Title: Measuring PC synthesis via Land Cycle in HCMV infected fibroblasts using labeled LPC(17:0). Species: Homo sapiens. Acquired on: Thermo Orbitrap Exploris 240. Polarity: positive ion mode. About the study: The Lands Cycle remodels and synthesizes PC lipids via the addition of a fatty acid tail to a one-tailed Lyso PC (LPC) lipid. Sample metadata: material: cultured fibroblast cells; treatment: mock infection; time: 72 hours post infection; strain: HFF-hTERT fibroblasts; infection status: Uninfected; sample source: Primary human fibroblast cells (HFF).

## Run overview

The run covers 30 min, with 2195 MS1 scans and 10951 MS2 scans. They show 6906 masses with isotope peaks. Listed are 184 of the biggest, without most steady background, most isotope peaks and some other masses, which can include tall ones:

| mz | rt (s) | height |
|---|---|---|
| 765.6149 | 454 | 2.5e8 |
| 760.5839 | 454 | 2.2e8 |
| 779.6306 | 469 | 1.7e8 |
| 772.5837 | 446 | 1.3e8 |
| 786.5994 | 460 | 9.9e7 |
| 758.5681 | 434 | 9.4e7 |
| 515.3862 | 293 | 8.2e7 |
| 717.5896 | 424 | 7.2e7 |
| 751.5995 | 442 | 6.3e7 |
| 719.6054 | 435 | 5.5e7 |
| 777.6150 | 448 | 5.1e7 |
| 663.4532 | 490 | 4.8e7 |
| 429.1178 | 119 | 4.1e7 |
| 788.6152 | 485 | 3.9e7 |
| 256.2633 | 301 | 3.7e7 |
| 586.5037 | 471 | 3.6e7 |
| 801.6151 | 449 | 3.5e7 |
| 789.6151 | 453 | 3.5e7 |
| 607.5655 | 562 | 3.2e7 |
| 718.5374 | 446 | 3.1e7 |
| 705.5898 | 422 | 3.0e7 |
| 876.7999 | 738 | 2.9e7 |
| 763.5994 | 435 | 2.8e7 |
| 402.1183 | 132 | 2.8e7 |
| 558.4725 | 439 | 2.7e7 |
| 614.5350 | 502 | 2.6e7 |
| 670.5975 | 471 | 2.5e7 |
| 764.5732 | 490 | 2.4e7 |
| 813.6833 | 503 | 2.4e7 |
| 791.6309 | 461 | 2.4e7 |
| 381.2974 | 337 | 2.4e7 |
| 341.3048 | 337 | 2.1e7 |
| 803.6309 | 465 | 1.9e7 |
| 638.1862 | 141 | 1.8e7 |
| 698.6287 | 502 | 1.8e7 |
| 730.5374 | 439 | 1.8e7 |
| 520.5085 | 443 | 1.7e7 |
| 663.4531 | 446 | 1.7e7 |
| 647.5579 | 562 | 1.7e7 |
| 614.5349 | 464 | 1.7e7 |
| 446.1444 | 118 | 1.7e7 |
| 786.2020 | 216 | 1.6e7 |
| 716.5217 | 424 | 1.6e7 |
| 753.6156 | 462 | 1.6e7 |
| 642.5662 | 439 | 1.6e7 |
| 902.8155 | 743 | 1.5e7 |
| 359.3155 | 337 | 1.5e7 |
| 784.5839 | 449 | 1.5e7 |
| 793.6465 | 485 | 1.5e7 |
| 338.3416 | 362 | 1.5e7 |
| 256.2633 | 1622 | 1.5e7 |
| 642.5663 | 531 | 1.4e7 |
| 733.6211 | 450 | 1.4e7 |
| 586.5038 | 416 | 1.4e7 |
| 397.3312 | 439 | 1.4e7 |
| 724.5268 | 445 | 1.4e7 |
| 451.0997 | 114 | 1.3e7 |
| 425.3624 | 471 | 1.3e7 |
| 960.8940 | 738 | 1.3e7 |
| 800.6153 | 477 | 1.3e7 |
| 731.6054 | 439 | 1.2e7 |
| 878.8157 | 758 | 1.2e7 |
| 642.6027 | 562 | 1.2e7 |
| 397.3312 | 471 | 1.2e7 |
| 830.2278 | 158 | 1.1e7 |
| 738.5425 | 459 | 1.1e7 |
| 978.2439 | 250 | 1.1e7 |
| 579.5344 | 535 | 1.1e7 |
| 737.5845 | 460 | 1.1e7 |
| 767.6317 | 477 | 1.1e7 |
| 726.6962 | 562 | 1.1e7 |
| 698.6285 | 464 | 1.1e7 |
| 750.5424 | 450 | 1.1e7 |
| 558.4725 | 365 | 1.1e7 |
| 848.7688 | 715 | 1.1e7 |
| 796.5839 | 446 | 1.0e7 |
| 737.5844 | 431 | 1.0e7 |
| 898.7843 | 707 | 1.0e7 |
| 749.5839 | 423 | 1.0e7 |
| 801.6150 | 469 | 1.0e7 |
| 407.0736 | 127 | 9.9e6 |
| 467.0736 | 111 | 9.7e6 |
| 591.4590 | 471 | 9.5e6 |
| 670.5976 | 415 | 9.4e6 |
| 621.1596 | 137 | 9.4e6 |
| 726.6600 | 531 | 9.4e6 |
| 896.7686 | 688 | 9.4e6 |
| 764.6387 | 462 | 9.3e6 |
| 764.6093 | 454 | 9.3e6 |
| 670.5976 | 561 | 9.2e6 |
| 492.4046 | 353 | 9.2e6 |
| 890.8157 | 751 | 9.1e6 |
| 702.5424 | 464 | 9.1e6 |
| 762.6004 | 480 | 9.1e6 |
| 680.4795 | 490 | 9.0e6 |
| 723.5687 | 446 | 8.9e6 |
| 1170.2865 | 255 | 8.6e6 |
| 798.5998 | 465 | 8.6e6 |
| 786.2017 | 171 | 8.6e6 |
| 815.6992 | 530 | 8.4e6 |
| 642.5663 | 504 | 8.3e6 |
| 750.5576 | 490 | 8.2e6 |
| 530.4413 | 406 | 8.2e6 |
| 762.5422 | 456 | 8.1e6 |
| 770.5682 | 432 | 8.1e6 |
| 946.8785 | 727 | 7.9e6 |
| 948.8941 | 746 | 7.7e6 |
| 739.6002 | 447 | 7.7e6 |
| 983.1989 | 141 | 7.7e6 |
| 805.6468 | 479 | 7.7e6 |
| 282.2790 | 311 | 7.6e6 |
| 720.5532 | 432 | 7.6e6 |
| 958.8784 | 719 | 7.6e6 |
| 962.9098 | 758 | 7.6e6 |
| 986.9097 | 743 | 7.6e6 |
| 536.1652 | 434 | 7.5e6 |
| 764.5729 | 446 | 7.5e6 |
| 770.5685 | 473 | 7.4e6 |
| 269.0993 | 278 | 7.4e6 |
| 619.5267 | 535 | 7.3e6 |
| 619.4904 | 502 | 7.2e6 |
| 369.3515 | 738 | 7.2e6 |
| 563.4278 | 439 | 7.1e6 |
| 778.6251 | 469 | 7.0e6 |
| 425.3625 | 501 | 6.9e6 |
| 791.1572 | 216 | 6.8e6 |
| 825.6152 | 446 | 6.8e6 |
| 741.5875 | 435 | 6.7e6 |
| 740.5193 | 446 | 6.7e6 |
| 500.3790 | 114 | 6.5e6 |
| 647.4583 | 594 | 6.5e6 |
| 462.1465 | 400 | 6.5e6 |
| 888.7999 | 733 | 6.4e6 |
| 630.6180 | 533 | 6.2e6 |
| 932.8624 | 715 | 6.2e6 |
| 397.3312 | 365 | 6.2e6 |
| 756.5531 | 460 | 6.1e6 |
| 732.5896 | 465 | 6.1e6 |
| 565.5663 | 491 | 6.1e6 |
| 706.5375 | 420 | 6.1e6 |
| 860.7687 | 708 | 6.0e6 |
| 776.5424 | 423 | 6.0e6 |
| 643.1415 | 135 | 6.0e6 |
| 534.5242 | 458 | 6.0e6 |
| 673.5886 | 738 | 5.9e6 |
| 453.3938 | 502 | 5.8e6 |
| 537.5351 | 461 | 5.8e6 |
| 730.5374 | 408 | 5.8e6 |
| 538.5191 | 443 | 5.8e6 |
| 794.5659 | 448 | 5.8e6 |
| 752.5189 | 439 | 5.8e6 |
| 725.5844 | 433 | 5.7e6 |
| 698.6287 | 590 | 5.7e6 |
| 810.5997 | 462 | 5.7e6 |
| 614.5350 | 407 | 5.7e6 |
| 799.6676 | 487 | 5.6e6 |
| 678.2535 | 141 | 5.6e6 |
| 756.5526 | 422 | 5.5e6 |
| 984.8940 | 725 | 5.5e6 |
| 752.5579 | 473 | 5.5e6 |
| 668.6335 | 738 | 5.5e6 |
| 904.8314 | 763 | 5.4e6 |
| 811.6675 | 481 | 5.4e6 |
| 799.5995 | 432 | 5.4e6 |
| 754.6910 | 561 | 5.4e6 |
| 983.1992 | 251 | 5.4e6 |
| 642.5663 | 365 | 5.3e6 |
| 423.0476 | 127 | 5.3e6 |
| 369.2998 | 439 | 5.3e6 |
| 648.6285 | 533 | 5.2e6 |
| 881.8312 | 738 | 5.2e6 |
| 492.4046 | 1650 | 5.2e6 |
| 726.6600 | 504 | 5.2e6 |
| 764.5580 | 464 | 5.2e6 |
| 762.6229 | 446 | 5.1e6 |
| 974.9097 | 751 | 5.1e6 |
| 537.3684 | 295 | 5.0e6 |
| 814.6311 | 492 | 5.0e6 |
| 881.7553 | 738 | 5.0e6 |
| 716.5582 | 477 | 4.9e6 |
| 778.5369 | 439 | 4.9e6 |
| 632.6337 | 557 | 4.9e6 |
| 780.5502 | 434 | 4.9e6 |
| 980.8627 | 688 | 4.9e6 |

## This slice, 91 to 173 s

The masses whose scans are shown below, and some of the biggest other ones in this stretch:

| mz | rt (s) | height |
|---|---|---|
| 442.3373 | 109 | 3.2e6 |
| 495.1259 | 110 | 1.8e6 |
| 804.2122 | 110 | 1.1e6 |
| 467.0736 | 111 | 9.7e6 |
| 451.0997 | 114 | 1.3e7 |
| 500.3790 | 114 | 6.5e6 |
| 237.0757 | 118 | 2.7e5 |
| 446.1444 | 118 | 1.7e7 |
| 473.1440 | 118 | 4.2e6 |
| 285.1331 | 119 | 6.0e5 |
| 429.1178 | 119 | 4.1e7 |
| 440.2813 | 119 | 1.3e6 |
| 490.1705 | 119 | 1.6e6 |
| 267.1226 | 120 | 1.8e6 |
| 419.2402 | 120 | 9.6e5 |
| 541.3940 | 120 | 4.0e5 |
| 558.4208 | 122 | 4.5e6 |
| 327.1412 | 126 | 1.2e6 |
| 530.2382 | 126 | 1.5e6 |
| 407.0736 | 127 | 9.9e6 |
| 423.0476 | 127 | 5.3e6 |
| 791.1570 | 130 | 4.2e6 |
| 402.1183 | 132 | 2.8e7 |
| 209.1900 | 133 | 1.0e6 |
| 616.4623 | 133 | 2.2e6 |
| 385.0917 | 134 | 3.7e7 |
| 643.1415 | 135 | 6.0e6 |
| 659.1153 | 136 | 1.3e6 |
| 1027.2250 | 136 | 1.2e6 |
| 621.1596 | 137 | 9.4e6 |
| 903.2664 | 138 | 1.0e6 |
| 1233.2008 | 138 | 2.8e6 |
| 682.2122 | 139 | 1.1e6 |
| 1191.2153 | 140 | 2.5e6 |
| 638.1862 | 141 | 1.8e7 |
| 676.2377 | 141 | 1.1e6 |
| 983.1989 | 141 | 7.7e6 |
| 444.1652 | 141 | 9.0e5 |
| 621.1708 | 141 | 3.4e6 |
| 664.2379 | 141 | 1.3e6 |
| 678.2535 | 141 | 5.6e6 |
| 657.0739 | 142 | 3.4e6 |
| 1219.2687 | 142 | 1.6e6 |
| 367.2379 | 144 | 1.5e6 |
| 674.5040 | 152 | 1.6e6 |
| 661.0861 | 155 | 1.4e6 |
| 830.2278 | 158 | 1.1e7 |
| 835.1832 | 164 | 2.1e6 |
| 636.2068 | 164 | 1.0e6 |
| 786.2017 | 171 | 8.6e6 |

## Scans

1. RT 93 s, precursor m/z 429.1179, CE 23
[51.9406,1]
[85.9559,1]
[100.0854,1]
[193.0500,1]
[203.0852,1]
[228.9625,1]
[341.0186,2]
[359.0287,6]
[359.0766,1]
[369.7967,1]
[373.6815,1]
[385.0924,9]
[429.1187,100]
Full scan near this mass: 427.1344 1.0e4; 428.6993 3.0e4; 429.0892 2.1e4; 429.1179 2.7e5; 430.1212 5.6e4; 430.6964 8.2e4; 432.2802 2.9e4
Reads as siloxane background ion.

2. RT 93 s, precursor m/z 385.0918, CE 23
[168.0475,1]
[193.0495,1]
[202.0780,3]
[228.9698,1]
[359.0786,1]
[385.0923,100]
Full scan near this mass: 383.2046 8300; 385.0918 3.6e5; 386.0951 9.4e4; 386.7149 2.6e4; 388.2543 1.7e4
[M+H]+ of C20H16O8; best candidate, uncertain: O=C1OCCOC(=O)c2ccc(cc2)C(=O)OCCOC(=O)c2ccc1cc2. A better scan would help confirm this.
Peak assignments:
193.0495 = C10H9O4+
202.0780 = C16H10+•
385.0923 = precursor
Chance of each structure for C20H16O8 [M+H]+:
O=C1OCCOC(=O)c2ccc(cc2)C(=O)OCCOC(=O)c2ccc1cc2 0.57
O=C1OCCOC(=O)c2cccc(c2)C(=O)OCCOC(=O)c2cccc1c2 0.03
other 0.40

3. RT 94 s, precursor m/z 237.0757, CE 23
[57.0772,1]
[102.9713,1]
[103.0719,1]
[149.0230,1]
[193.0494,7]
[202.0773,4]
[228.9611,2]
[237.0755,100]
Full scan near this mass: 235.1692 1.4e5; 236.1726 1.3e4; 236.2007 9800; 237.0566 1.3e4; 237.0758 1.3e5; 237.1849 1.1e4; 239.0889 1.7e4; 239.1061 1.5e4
The ion is C12H13O5+. A better scan would help confirm this.
Peak assignments:
149.0230 = C8H5O3+
193.0494 = C10H9O4+
237.0755 = precursor
Chance of each structure:
Bis(2-Hydroxyethyl) terephthalate, O=C(OCCO)c1ccc(C(=O)OCCO)cc1 as [M+H-H2O]+ 0.23
O=C1OCCOCCOC(=O)c2ccccc21 as [M+H]+ 0.07
O=C1OCCOCCOC(=O)c2cccc1c2 as [M+H]+ 0.06
O=C1OCCOCCOC(=O)c2ccc1cc2 as [M+H]+ 0.06
other 0.58

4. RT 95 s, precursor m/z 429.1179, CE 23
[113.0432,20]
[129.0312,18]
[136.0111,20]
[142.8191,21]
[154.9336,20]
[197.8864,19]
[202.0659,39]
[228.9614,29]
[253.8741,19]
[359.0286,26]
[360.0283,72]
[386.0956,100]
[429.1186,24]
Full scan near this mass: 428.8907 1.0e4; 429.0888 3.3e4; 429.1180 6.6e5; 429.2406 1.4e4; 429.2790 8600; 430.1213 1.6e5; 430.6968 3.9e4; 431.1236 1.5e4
Reads as siloxane background ion. A better scan would help confirm this.

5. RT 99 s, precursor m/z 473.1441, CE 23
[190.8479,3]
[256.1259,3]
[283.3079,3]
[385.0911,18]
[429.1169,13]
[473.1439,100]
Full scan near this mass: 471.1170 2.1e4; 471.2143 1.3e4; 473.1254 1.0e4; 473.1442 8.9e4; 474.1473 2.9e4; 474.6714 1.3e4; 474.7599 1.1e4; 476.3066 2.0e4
C24H25O10+; most likely C24H24O10 as [M+H]+. No structure assigned. A better scan would help confirm this.
Peak assignments:
385.0911 = C20H17O8+
429.1169 = C22H21O9+
473.1439 = precursor
Chance of each structure for C24H24O10 [M+H]+:
O=C1OCCOCCOC(=O)c2ccc(cc2)C(=O)OCCOCCOC(=O)c2ccc1cc2 0.29
O=C1OCCOCCOC(=O)c2cccc(c2)C(=O)OCCOCCOC(=O)c2cccc1c2 0.21
O=C1OCCOCCOC(=O)c2ccccc2C(=O)OCCOCCOC(=O)c2ccccc21 0.04
other 0.46

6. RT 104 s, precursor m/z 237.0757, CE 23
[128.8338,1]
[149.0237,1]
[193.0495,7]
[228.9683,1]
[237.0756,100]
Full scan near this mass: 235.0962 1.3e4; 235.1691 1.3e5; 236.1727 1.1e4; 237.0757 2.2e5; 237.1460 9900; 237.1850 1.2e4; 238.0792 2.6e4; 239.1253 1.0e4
The ion is C12H13O5+.
Peak assignments:
149.0237 = C8H5O3+
193.0495 = C10H9O4+
237.0756 = precursor
Chance of each structure for C12H12O5 [M+H]+:
O=C1OCCOCCOC(=O)c2cccc1c2 0.15
8-methoxy-5-(methoxymethoxy)chromen-2-one, COCOc1ccc(OC)c2oc(=O)ccc12 0.05
5-methoxy-8-(methoxymethoxy)chromen-2-one, COCOc1ccc(OC)c2ccc(=O)oc12 0.05
other 0.75

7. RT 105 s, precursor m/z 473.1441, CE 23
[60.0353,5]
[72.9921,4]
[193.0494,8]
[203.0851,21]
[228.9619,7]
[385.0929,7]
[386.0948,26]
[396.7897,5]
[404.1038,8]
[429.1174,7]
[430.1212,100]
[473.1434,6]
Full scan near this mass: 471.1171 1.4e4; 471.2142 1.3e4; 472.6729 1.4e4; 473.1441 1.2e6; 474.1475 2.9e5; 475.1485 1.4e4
Best ion formula, uncertain: C24H25O10+. A better scan would help confirm this. Some main peaks are unassigned, so the spectrum may be mixed.

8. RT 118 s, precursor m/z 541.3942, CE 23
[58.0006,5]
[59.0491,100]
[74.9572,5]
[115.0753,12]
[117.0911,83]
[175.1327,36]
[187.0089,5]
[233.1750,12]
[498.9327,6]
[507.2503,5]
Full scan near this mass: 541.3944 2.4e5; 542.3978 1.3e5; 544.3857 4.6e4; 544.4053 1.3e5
[M+H]+, C27H56O10, O(CC(C)OCC(C)OCC(C)O)C(C)COC(C)COC(C)COC(C)COC(C)COC(C)CO, PPG (9) [level 2].
Peak assignments:
59.0491 = C3H7O+
115.0753 = C6H11O2+
117.0911 = C6H13O2+
175.1327 = C9H19O3+
233.1750 = C12H25O4+

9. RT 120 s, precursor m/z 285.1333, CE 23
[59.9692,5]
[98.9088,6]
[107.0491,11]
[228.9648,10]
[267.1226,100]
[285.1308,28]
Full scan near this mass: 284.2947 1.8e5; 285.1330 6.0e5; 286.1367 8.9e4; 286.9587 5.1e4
Best ion formula, uncertain: C14H21O6+.
Peak assignments:
107.0491 = C7H7O+
267.1226 = C14H19O5+
285.1308 = precursor

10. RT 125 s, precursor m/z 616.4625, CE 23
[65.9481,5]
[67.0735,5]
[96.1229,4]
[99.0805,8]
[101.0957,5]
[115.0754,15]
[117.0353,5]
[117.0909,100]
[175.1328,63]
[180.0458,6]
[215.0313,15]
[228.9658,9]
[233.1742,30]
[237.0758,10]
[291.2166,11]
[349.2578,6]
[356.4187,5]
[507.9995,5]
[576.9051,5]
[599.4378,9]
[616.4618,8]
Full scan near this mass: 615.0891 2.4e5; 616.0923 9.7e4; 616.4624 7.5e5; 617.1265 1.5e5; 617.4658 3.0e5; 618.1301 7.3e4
[M+NH4]+ of C30H62O11: PPG (10), CC(O)COC(C)COC(C)COC(C)COC(C)COC(C)COC(C)COC(C)COC(C)COC(C)CO, or an isomer much like it. Class: Organooxygen compounds.
Peak assignments:
99.0805 = C6H11O+
101.0957 = C6H13O+
115.0754 = C6H11O2+
117.0909 = C6H13O2+
175.1328 = C9H19O3+
233.1742 = C12H25O4+
237.0758 = C12H13O5+
291.2166 = C15H31O5+
599.4378 = C30H63O11+
616.4618 = precursor
Chance of each structure for C30H62O11 [M+NH4]+:
PPG (10), CC(O)COC(C)COC(C)COC(C)COC(C)COC(C)COC(C)COC(C)COC(C)COC(C)CO 0.46
CC(O)COC(C)COC(C)COC(C)COC(C)COCC(C)OCC(C)OCC(C)OCC(C)OCC(C)O 0.10
other 0.44

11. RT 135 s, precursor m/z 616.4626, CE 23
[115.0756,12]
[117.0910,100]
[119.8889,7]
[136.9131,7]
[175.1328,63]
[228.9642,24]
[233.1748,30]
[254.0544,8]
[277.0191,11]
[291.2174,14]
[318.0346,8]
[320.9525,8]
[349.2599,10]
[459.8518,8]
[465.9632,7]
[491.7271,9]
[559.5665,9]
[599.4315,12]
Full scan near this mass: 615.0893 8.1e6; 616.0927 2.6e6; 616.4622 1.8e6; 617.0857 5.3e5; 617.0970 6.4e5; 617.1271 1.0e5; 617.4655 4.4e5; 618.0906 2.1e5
[M+NH4]+ of C30H62O11; probably PPG (10), CC(O)COC(C)COC(C)COC(C)COC(C)COC(C)COC(C)COC(C)COC(C)COC(C)CO or a near isomer. Class: Organooxygen compounds. The spectrum may be mixed.
Peak assignments:
115.0756 = C6H11O2+
117.0910 = C6H13O2+
175.1328 = C9H19O3+
233.1748 = C12H25O4+
291.2174 = C15H31O5+
Chance of each structure for C30H62O11 [M+NH4]+:
PPG (10), CC(O)COC(C)COC(C)COC(C)COC(C)COC(C)COC(C)COC(C)COC(C)COC(C)CO 0.45
CC(O)COC(C)COC(C)COC(C)COC(C)COCC(C)OCC(C)OCC(C)OCC(C)OCC(C)O 0.10
other 0.45

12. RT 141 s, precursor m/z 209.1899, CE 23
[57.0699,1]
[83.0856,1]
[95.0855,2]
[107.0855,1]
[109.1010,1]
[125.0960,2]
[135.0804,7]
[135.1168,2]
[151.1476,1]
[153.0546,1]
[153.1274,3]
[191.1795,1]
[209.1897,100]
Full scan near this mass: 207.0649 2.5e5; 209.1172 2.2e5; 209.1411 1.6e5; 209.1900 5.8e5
The ion is C14H25O+.
Peak assignments:
57.0699 = C4H9+
83.0856 = C6H11+
95.0855 = C7H11+
107.0855 = C8H11+
109.1010 = C8H13+
125.0960 = C8H13O+
135.1168 = C10H15+
151.1476 = C11H19+
153.1274 = C10H17O+
191.1795 = C14H23+
209.1897 = precursor

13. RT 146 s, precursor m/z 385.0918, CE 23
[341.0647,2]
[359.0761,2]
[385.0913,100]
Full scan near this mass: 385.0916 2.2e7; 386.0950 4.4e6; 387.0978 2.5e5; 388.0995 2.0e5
[M+H]+ of C20H16O8; best candidate, uncertain: O=C1OCCOC(=O)c2ccc(cc2)C(=O)OCCOC(=O)c2ccc1cc2.
Peak assignments:
341.0647 = C18H13O7+
359.0761 = C18H15O8+
385.0913 = precursor
Chance of each structure for C20H16O8 [M+H]+:
O=C1OCCOC(=O)c2ccc(cc2)C(=O)OCCOC(=O)c2ccc1cc2 0.61
O=C1OCCOC(=O)c2cccc(c2)C(=O)OCCOC(=O)c2cccc1c2 0.05
other 0.34

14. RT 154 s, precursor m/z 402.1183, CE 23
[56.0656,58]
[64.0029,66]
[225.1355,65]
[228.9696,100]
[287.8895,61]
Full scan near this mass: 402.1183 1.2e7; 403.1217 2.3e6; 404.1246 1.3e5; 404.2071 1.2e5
Best ion formula, uncertain: C20H20NO8+. Another ion of the same compound would help confirm this. Some main peaks are unassigned, so the spectrum may be mixed.

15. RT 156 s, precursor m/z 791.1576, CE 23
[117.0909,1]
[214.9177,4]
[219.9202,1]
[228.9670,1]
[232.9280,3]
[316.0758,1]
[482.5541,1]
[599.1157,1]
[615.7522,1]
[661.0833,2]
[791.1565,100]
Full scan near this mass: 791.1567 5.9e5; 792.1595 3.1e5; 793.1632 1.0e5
Comes out with scan 14, and together they fit one molecule, C20H16O8, as [M+NH4]+ there and [2M+Na]+ here. That would make the ion C40H32NaO16+.

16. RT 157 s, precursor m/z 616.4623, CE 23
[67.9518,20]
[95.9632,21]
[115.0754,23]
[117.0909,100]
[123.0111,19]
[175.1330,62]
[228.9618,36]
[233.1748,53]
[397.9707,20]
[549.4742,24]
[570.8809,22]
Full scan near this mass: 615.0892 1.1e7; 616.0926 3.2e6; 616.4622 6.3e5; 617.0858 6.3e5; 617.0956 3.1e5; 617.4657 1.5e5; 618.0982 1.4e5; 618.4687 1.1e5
Tentatively PPG (10), CC(O)COC(C)COC(C)COC(C)COC(C)COC(C)COC(C)COC(C)COC(C)COC(C)CO or a related isomer (C30H62O11, [M+NH4]+). Class: Organooxygen compounds. The spectrum may be mixed.
Peak assignments:
115.0754 = C6H11O2+
117.0909 = C6H13O2+
175.1330 = C9H19O3+
233.1748 = C12H25O4+
Chance of each structure for C30H62O11 [M+NH4]+:
PPG (10), CC(O)COC(C)COC(C)COC(C)COC(C)COC(C)COC(C)COC(C)COC(C)COC(C)CO 0.36
other 0.64

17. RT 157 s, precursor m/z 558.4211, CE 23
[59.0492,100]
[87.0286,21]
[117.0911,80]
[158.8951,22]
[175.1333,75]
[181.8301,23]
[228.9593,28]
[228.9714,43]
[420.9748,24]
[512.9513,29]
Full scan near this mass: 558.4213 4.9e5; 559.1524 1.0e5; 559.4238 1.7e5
This mass peaks at the same time as that of scan 8, and the two masses fit one molecule, C27H56O10, as [M+H]+ there and [M+NH4]+ here. [M+NH4]+ of C27H56O10; best candidate, uncertain: PPG (9), CC(O)COC(C)COC(C)COC(C)COC(C)COC(C)COC(C)COC(C)COC(C)CO. A better scan would help confirm this.
Peak assignments:
59.0492 = C3H7O+
117.0911 = C6H13O2+
175.1333 = C9H19O3+
Chance of each structure for C27H56O10 [M+NH4]+:
PPG (9), CC(O)COC(C)COC(C)COC(C)COC(C)COC(C)COC(C)COC(C)COC(C)CO 0.65
other 0.35

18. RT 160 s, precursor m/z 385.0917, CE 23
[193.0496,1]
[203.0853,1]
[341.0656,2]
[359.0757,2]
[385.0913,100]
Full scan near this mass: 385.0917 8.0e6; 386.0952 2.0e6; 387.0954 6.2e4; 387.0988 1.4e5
[M+H]+ of C20H16O8; best candidate, uncertain: O=C1OCCOC(=O)c2ccc(cc2)C(=O)OCCOC(=O)c2ccc1cc2.
Peak assignments:
193.0496 = C10H9O4+
203.0853 = C16H11+
341.0656 = C18H13O7+
359.0757 = C18H15O8+
385.0913 = precursor
Chance of each structure for C20H16O8 [M+H]+:
O=C1OCCOC(=O)c2ccc(cc2)C(=O)OCCOC(=O)c2ccc1cc2 0.62
O=C1OCCOC(=O)c2cccc(c2)C(=O)OCCOC(=O)c2cccc1c2 0.05
other 0.33

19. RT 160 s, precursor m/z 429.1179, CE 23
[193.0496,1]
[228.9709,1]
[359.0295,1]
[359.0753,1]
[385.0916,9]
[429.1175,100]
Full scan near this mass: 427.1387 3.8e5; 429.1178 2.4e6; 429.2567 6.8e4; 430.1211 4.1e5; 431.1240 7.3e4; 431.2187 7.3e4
Reads as siloxane background ion. A better scan would help confirm this.

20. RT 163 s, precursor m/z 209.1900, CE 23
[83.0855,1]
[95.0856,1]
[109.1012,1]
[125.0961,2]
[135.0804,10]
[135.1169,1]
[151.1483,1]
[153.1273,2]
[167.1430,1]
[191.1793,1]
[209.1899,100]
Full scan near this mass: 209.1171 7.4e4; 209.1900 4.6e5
The ion is C14H25O+.

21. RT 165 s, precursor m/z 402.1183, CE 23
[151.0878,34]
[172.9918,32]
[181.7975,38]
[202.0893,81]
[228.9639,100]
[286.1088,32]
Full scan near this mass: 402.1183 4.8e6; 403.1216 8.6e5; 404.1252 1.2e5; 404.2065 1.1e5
Best ion formula, uncertain: C20H20NO8+. Another ion of the same compound would help confirm this. Some main peaks are unassigned, so the spectrum may be mixed.

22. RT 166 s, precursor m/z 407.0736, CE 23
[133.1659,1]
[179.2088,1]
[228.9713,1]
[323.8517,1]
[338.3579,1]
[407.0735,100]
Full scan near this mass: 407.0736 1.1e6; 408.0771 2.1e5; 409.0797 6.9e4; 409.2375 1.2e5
Elutes with scan 14, and together they fit one molecule, C20H16O8, as [M+NH4]+ there and [M+Na]+ here. The ion is then C20H16NaO8+.

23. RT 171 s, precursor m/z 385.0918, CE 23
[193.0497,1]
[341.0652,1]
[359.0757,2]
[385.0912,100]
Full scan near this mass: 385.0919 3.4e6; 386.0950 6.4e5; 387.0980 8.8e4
[M+H]+ of C20H16O8; best candidate, uncertain: O=C1OCCOC(=O)c2ccc(cc2)C(=O)OCCOC(=O)c2ccc1cc2.
Peak assignments:
193.0497 = C10H9O4+
341.0652 = C18H13O7+
359.0757 = C18H15O8+
385.0912 = precursor
Chance of each structure for C20H16O8 [M+H]+:
O=C1OCCOC(=O)c2ccc(cc2)C(=O)OCCOC(=O)c2ccc1cc2 0.63
O=C1OCCOC(=O)c2cccc(c2)C(=O)OCCOC(=O)c2cccc1c2 0.05
other 0.32

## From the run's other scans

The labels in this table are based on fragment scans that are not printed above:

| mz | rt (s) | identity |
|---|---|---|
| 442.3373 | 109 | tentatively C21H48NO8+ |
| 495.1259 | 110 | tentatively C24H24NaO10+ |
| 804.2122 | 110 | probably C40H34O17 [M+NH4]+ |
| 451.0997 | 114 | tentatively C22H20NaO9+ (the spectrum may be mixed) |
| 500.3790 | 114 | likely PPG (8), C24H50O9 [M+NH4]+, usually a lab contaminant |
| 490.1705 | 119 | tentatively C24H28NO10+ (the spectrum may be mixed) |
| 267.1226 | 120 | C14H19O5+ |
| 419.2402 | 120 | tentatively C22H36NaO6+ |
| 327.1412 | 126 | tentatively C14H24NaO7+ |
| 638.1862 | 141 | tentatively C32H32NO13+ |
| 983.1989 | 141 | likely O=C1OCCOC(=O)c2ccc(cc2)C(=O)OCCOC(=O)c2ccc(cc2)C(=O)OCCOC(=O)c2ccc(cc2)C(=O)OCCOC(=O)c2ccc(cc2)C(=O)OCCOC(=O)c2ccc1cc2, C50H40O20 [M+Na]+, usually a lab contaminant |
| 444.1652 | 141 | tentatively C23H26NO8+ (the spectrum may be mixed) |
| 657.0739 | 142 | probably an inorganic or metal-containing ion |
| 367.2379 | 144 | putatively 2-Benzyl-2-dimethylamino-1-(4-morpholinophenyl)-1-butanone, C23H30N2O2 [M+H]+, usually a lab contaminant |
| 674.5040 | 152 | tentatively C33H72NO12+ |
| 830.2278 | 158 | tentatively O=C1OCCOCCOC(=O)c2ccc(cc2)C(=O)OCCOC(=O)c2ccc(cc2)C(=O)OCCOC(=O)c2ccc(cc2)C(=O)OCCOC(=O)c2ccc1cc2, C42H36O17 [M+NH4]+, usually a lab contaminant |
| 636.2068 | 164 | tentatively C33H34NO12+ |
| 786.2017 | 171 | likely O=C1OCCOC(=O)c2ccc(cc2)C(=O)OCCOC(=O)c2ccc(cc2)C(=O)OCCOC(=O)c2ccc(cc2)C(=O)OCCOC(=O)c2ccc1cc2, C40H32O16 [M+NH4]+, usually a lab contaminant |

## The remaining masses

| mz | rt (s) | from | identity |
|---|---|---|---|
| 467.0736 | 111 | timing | probably [M+K]+ of the molecule that gives 451.0997 (tentatively C22H20O9) |
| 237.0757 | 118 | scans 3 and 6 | probably C12H13O5+ |
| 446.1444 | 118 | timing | probably [M+NH4]+ of the molecule that gives 451.0997 (tentatively C22H20O9) |
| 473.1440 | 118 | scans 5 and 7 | probably C24H24O10 [M+H]+ |
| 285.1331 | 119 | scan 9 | tentatively C14H21O6+ |
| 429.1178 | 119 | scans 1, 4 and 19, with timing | probably [M+H]+ of the molecule that gives 451.0997 (tentatively C22H20O9) |
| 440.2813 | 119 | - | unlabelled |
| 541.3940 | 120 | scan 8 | putatively PPG (9), C27H56O10 [M+H]+, usually a lab contaminant |
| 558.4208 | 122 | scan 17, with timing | probably [M+NH4]+ of the molecule that gives 541.3940 (putatively PPG (9)), usually a lab contaminant |
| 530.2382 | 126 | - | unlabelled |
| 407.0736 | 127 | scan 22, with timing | probably [M+Na]+ of the molecule that gives 402.1183 (tentatively C20H16O8) |
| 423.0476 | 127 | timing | probably [M+K]+ of the molecule that gives 402.1183 (tentatively C20H16O8) |
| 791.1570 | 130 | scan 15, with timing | probably [2M+Na]+ of the molecule that gives 402.1183 (tentatively C20H16O8) |
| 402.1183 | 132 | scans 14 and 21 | tentatively C20H20NO8+ (the spectrum may be mixed), which with 407.0736, 423.0476 and 791.1570 fits [M+NH4]+ of C20H16O8 |
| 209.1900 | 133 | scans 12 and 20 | C14H25O+ |
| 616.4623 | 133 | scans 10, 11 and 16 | PPG (10) or an isomer, C30H62O11 [M+NH4]+, usually a lab contaminant |
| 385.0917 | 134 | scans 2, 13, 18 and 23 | tentatively O=C1OCCOC(=O)c2ccc(cc2)C(=O)OCCOC(=O)c2ccc1cc2, C20H16O8 [M+H]+, usually a lab contaminant |
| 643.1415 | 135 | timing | probably [M+Na]+ of the molecule that gives 638.1862 (tentatively C32H28O13) |
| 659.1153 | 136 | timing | probably [M+K]+ of the molecule that gives 638.1862 (tentatively C32H28O13) |
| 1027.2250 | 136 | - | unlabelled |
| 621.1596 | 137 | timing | probably [M+H]+ of the molecule that gives 638.1862 (tentatively C32H28O13) |
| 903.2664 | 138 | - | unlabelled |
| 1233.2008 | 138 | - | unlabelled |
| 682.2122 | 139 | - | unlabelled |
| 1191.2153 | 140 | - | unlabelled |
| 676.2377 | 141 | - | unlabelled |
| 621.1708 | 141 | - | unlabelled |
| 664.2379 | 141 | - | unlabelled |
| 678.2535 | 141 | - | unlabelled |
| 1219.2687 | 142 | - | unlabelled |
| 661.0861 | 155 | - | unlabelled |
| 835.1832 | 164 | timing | probably [M+Na]+ of the molecule that gives 830.2278 (C42H36O17), usually a lab contaminant |

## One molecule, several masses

- At 114 s, 4 masses probably come from one molecule, C22H20O9: 451.0997 [M+Na]+, 429.1178 [M+H]+, 446.1444 [M+NH4]+ and 467.0736 [M+K]+.
- At 120 s, 2 masses probably come from one molecule, putatively PPG (9) (C27H56O10), usually a lab contaminant: 541.3940 [M+H]+ and 558.4208 [M+NH4]+.
- At 132 s, 4 masses probably come from one molecule, C20H16O8: 402.1183 [M+NH4]+, 407.0736 [M+Na]+, 423.0476 [M+K]+ and 791.1570 [2M+Na]+.
- At 141 s, 4 masses probably come from one molecule, C32H28O13: 638.1862 [M+NH4]+, 621.1596 [M+H]+, 643.1415 [M+Na]+ and 659.1153 [M+K]+.
- At 158 s, 2 masses probably come from one molecule, tentatively O=C1OCCOCCOC(=O)c2ccc(cc2)C(=O)OCCOC(=O)c2ccc(cc2)C(=O)OCCOC(=O)c2ccc(cc2)C(=O)OCCOC(=O)c2ccc1cc2 (C42H36O17), usually a lab contaminant: 830.2278 [M+NH4]+ and 835.1832 [M+Na]+.